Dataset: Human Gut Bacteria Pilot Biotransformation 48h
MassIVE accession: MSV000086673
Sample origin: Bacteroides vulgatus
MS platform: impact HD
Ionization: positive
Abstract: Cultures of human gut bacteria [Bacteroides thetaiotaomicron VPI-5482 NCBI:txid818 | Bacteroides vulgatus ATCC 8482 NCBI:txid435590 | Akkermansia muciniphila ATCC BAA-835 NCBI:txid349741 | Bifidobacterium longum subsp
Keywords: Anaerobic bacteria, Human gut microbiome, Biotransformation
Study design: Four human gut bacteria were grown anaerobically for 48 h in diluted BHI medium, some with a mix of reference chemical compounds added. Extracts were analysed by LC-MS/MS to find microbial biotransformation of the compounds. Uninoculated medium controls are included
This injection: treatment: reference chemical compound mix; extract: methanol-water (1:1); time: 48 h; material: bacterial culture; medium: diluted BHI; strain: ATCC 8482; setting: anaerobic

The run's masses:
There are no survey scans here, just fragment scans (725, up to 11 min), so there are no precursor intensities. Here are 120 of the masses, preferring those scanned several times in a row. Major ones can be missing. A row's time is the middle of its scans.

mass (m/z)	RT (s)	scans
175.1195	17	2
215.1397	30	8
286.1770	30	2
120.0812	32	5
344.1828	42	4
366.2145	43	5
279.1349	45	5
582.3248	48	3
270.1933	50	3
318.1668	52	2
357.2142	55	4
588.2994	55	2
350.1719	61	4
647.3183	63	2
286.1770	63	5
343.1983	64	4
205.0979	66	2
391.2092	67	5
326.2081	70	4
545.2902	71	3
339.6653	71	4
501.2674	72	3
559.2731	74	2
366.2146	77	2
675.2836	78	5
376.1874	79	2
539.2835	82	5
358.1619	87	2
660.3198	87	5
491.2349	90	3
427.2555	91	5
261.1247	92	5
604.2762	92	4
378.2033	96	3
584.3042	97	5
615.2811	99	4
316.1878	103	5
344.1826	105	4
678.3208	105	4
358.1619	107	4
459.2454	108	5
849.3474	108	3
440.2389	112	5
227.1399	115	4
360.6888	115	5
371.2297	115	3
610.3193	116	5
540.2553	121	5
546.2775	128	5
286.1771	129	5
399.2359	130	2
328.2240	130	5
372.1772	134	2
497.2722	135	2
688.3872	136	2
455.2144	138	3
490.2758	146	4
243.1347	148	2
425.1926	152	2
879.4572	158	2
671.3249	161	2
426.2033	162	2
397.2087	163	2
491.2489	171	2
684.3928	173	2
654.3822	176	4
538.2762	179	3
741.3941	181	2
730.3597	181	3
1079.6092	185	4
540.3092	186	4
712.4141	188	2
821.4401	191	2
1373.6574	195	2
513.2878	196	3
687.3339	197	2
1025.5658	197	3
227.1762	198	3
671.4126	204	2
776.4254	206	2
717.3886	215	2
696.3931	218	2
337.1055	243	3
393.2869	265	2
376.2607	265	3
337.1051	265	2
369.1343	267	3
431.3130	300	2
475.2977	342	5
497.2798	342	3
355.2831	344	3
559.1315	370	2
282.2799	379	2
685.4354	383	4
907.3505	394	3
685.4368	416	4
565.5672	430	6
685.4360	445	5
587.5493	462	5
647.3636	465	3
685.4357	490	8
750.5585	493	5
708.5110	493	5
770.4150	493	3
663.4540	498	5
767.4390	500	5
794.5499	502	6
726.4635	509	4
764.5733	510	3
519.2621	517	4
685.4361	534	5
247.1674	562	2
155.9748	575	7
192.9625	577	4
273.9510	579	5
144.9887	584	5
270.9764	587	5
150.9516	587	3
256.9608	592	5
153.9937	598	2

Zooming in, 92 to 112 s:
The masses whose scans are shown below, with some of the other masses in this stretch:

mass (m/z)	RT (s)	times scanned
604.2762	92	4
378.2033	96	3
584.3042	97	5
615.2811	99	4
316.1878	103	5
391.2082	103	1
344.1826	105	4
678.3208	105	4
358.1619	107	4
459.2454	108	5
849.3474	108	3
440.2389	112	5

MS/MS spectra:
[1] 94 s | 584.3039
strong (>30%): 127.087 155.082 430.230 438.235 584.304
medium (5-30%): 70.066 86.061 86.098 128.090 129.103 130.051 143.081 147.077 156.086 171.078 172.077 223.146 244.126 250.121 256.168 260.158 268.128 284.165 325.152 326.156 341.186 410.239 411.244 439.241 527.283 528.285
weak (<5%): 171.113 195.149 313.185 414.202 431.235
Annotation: Fragment formulas: 155.082 C7H11N2O2+, 127.087 C6H11N2O+. C25H42N7O9+; most likely C25H41N7O9 as [M+H]+. No structure assigned. Confidence 0.81.

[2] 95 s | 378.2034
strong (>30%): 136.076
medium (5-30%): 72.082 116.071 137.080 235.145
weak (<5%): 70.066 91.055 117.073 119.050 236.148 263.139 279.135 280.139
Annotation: Peaks explained: 136.076 C8H10NO+, 116.071 C5H10NO2+. [M+H]+ of C19H27N3O5; probably Tyr-Val-Pro, CC(C)C(NC(=O)C(N)Cc1ccc(O)cc1)C(=O)N1CCCC1C(=O)O or a near isomer. Confidence 0.79.

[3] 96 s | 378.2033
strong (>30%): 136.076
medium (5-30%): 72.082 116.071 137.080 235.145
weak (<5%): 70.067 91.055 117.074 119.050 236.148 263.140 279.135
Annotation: Fragments: 235.145 C13H19N2O2+, 136.076 C8H10NO+, 116.071 C5H10NO2+, 72.082 C4H10N+. [M+H]+ of C19H27N3O5; probably Tyr-Val-Pro, CC(C)C(NC(=O)C(N)Cc1ccc(O)cc1)C(=O)N1CCCC1C(=O)O or a near isomer. Confidence 0.79.

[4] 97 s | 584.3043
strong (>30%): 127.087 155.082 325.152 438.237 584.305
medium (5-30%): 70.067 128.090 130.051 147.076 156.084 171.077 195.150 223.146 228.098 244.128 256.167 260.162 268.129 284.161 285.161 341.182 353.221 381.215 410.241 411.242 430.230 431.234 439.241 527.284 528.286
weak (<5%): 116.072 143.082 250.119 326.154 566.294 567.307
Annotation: Peaks explained: 438.237 C20H32N5O6+, 430.230 C18H32N5O7+, 155.082 C7H11N2O2+, 127.087 C6H11N2O+. C25H42N7O9+; most likely C25H41N7O9 as [M+H]+. No structure assigned. Confidence 0.81.

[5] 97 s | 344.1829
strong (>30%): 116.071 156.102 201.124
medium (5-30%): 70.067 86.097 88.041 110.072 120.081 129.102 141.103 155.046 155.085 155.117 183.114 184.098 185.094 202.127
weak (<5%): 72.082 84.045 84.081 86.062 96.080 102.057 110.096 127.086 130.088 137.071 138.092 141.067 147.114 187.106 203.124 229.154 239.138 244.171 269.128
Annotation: Neutral losses: C8H13NO5 to 141.103. Fragment formulas: 201.124 C9H17N2O3+, 156.102 C8H14NO2+, 141.103 C7H13N2O+, 116.071 C5H10NO2+, 110.072 C5H8N3+, 86.097 C5H12N+. Tentatively Asp-Ile-Pro, CCC(C)C(NC(=O)C(N)CC(=O)O)C(=O)N1CCCC1C(=O)O or a related isomer (C15H25N3O6, [M+H]+). Confidence 0.51. Class: Carboxylic acids and derivatives.
Ranked candidates for C15H25N3O6 [M+H]+: Asp-Ile-Pro, CCC(C)C(NC(=O)C(N)CC(=O)O)C(=O)N1CCCC1C(=O)O (0.38); Asp-Leu-Pro, CC(C)CC(NC(=O)C(N)CC(=O)O)C(=O)N1CCCC1C(=O)O (0.04); none of these (0.58)

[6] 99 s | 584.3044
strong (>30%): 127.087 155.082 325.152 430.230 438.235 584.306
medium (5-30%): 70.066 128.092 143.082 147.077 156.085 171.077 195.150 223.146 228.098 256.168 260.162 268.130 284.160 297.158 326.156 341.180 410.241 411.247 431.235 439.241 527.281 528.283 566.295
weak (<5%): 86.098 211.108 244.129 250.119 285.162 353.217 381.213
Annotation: Fragment formulas: 438.235 C20H32N5O6+, 268.130 C12H18N3O4+, 171.077 C7H11N2O3+, 155.082 C7H11N2O2+, 127.087 C6H11N2O+, 70.066 C4H8N+. C25H42N7O9+; most likely C25H41N7O9 as [M+H]+. No structure assigned. Confidence 0.81.

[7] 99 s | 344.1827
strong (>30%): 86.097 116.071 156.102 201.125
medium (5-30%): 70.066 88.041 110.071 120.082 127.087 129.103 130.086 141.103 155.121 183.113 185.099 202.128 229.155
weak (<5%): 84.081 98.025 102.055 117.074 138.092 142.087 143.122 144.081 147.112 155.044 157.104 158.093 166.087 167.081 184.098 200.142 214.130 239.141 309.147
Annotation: Neutral losses: C8H13NO5 to 141.103. Assigned product ions: 201.125 C9H17N2O3+, 116.071 C5H10NO2+. Tentatively Asp-Ile-Pro, CCC(C)C(NC(=O)C(N)CC(=O)O)C(=O)N1CCCC1C(=O)O or a related isomer (C15H25N3O6, [M+H]+). Confidence 0.51.
Ranked candidates for C15H25N3O6 [M+H]+: Asp-Ile-Pro, CCC(C)C(NC(=O)C(N)CC(=O)O)C(=O)N1CCCC1C(=O)O (0.38); Asp-Leu-Pro, CC(C)CC(NC(=O)C(N)CC(=O)O)C(=O)N1CCCC1C(=O)O (0.04); none of these (0.58)

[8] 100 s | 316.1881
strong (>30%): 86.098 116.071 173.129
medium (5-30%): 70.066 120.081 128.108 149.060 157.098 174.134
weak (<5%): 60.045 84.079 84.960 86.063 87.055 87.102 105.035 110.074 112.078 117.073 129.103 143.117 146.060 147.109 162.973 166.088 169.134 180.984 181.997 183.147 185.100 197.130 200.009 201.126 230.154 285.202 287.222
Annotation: Peaks explained: 173.129 C8H17N2O2+, 116.071 C5H10NO2+. C14H26N3O5+; most likely C14H25N3O5 as [M+H]+. No structure assigned. Confidence 0.95. Class: Carboxylic acids and derivatives.
Ranked candidates for C14H25N3O5 [M+H]+: Ser-Ile-Pro, CCC(C)C(NC(=O)C(N)CO)C(=O)N1CCCC1C(=O)O (0.22); Ser-Leu-Pro, CC(C)CC(NC(=O)C(N)CO)C(=O)N1CCCC1C(=O)O (0.17); none of these (0.61)

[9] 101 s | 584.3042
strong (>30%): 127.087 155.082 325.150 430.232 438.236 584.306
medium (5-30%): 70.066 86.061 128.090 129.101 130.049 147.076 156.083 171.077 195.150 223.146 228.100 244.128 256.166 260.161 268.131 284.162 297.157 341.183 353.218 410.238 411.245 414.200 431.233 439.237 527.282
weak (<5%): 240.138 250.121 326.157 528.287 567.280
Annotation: C25H42N7O9+; most likely C25H41N7O9 as [M+H]+. No structure assigned. Confidence 0.81.

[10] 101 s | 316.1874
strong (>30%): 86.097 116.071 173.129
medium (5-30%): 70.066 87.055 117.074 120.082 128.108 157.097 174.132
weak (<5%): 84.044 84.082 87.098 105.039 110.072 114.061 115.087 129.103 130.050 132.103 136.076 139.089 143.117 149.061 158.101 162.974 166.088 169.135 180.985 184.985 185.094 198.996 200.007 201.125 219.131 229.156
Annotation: Peaks explained: 173.129 C8H17N2O2+, 157.097 C7H13N2O2+, 128.108 C7H14NO+, 116.071 C5H10NO2+, 86.097 C5H12N+, 70.066 C4H8N+. C14H26N3O5+; most likely C14H25N3O5 as [M+H]+. No structure assigned. Confidence 0.95.
Ranked candidates for C14H25N3O5 [M+H]+: Ser-Ile-Pro, CCC(C)C(NC(=O)C(N)CO)C(=O)N1CCCC1C(=O)O (0.22); Ser-Leu-Pro, CC(C)CC(NC(=O)C(N)CO)C(=O)N1CCCC1C(=O)O (0.17); none of these (0.61)

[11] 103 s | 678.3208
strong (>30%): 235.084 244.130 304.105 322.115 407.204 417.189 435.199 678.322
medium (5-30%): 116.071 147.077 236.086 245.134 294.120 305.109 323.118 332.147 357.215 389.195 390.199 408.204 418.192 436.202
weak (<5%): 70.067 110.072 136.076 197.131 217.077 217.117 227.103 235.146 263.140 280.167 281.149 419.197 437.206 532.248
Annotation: Ion formula probably C29H44N9O10+. Confidence 0.61.

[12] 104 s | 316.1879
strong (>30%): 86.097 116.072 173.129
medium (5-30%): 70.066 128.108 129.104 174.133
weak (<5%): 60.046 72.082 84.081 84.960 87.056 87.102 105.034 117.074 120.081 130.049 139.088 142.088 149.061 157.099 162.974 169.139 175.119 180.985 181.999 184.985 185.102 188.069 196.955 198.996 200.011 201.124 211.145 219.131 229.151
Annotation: Peaks explained: 173.129 C8H17N2O2+, 116.072 C5H10NO2+. C14H26N3O5+; most likely C14H25N3O5 as [M+H]+. No structure assigned. Confidence 0.96. Class: Carboxylic acids and derivatives.
Ranked candidates for C14H25N3O5 [M+H]+: Ser-Ile-Pro, CCC(C)C(NC(=O)C(N)CO)C(=O)N1CCCC1C(=O)O (0.22); Ser-Leu-Pro, CC(C)CC(NC(=O)C(N)CO)C(=O)N1CCCC1C(=O)O (0.17); none of these (0.61)

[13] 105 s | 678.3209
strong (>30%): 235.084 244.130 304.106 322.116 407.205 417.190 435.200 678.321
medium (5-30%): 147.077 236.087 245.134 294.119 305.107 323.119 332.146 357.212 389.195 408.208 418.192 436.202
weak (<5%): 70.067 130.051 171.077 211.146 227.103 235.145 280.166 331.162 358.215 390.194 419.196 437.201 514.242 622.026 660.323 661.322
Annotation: Assigned ions: 235.084 C10H11N4O3+, 227.103 C10H15N2O4+, 147.077 C5H11N2O3+. Ion formula probably C29H44N9O10+. Confidence 0.61.

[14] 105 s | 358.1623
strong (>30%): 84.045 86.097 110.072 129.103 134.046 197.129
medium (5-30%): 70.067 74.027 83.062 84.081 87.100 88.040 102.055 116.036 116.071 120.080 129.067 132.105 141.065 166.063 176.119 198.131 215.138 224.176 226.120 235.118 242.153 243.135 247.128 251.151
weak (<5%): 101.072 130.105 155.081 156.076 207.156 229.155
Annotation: Neutral losses: C5H8O4 to 226.120. Assigned product ions: 197.129 C10H17N2O2+, 134.046 C4H8NO4+, 129.103 C6H13N2O+, 110.072 C5H8N3+, 86.097 C5H12N+, 84.045 C4H6NO+. C15H24N3O7+; most likely C15H23N3O7 as [M+H]+. No structure assigned. Confidence 0.73.

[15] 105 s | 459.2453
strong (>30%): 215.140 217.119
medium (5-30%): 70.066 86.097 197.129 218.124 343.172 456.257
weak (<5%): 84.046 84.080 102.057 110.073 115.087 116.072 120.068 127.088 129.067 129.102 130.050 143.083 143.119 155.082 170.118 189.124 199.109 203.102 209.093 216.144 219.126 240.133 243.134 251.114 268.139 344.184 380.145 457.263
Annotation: Fragment formulas: 217.119 C9H17N2O4+, 215.140 C10H19N2O3+, 70.066 C4H8N+. C20H35N4O8+; most likely C20H34N4O8 as [M+H]+. No structure assigned. Confidence 0.89. Class: Polypeptides.
Ranked candidates for C20H34N4O8 [M+H]+: CCC(C)C(NC(=O)C(N)CCC(=O)O)C(=O)N1CCCC1C(=O)NC(C(=O)O)C(C)O (in silico) (0.16); CC(C)CC(NC(=O)C(N)CCC(=O)O)C(=O)N1CCCC1C(=O)NC(C(=O)O)C(C)O (in silico) (0.04); none of these (0.80)

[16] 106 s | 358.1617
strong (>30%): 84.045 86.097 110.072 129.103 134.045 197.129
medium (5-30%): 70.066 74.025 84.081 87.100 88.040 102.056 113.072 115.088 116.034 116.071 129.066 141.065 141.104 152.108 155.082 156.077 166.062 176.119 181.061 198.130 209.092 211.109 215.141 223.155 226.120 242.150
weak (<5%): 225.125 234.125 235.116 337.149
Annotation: Neutral losses: C5H8O4 to 226.120. C15H24N3O7+; most likely C15H23N3O7 as [M+H]+. No structure assigned. Confidence 0.74.

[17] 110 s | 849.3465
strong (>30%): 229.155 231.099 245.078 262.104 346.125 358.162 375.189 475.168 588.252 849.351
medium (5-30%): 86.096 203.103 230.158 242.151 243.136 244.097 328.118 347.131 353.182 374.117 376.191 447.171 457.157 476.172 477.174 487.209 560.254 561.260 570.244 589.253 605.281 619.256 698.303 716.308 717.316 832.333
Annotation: Peaks explained: 245.078 C9H13N2O6+, 242.151 C11H20N3O3+, 229.155 C11H21N2O3+, 203.103 C8H15N2O4+. Ion formula probably C33H53N8O18+. Confidence 0.67.

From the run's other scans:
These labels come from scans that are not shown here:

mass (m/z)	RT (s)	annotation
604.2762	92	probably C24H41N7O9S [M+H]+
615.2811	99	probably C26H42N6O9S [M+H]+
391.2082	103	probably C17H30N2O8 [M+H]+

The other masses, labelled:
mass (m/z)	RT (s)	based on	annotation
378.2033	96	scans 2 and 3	likely Tyr-Val-Pro or an isomer, C19H27N3O5 [M+H]+
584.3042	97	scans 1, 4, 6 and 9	probably C25H41N7O9 [M+H]+
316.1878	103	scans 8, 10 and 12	probably C14H25N3O5 [M+H]+
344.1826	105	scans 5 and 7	tentatively Asp-Ile-Pro or an isomer, C15H25N3O6 [M+H]+
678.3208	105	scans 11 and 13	tentatively C29H44N9O10+
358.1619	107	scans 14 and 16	probably C15H23N3O7 [M+H]+
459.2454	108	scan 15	probably C20H34N4O8 [M+H]+
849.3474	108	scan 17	tentatively C33H53N8O18+
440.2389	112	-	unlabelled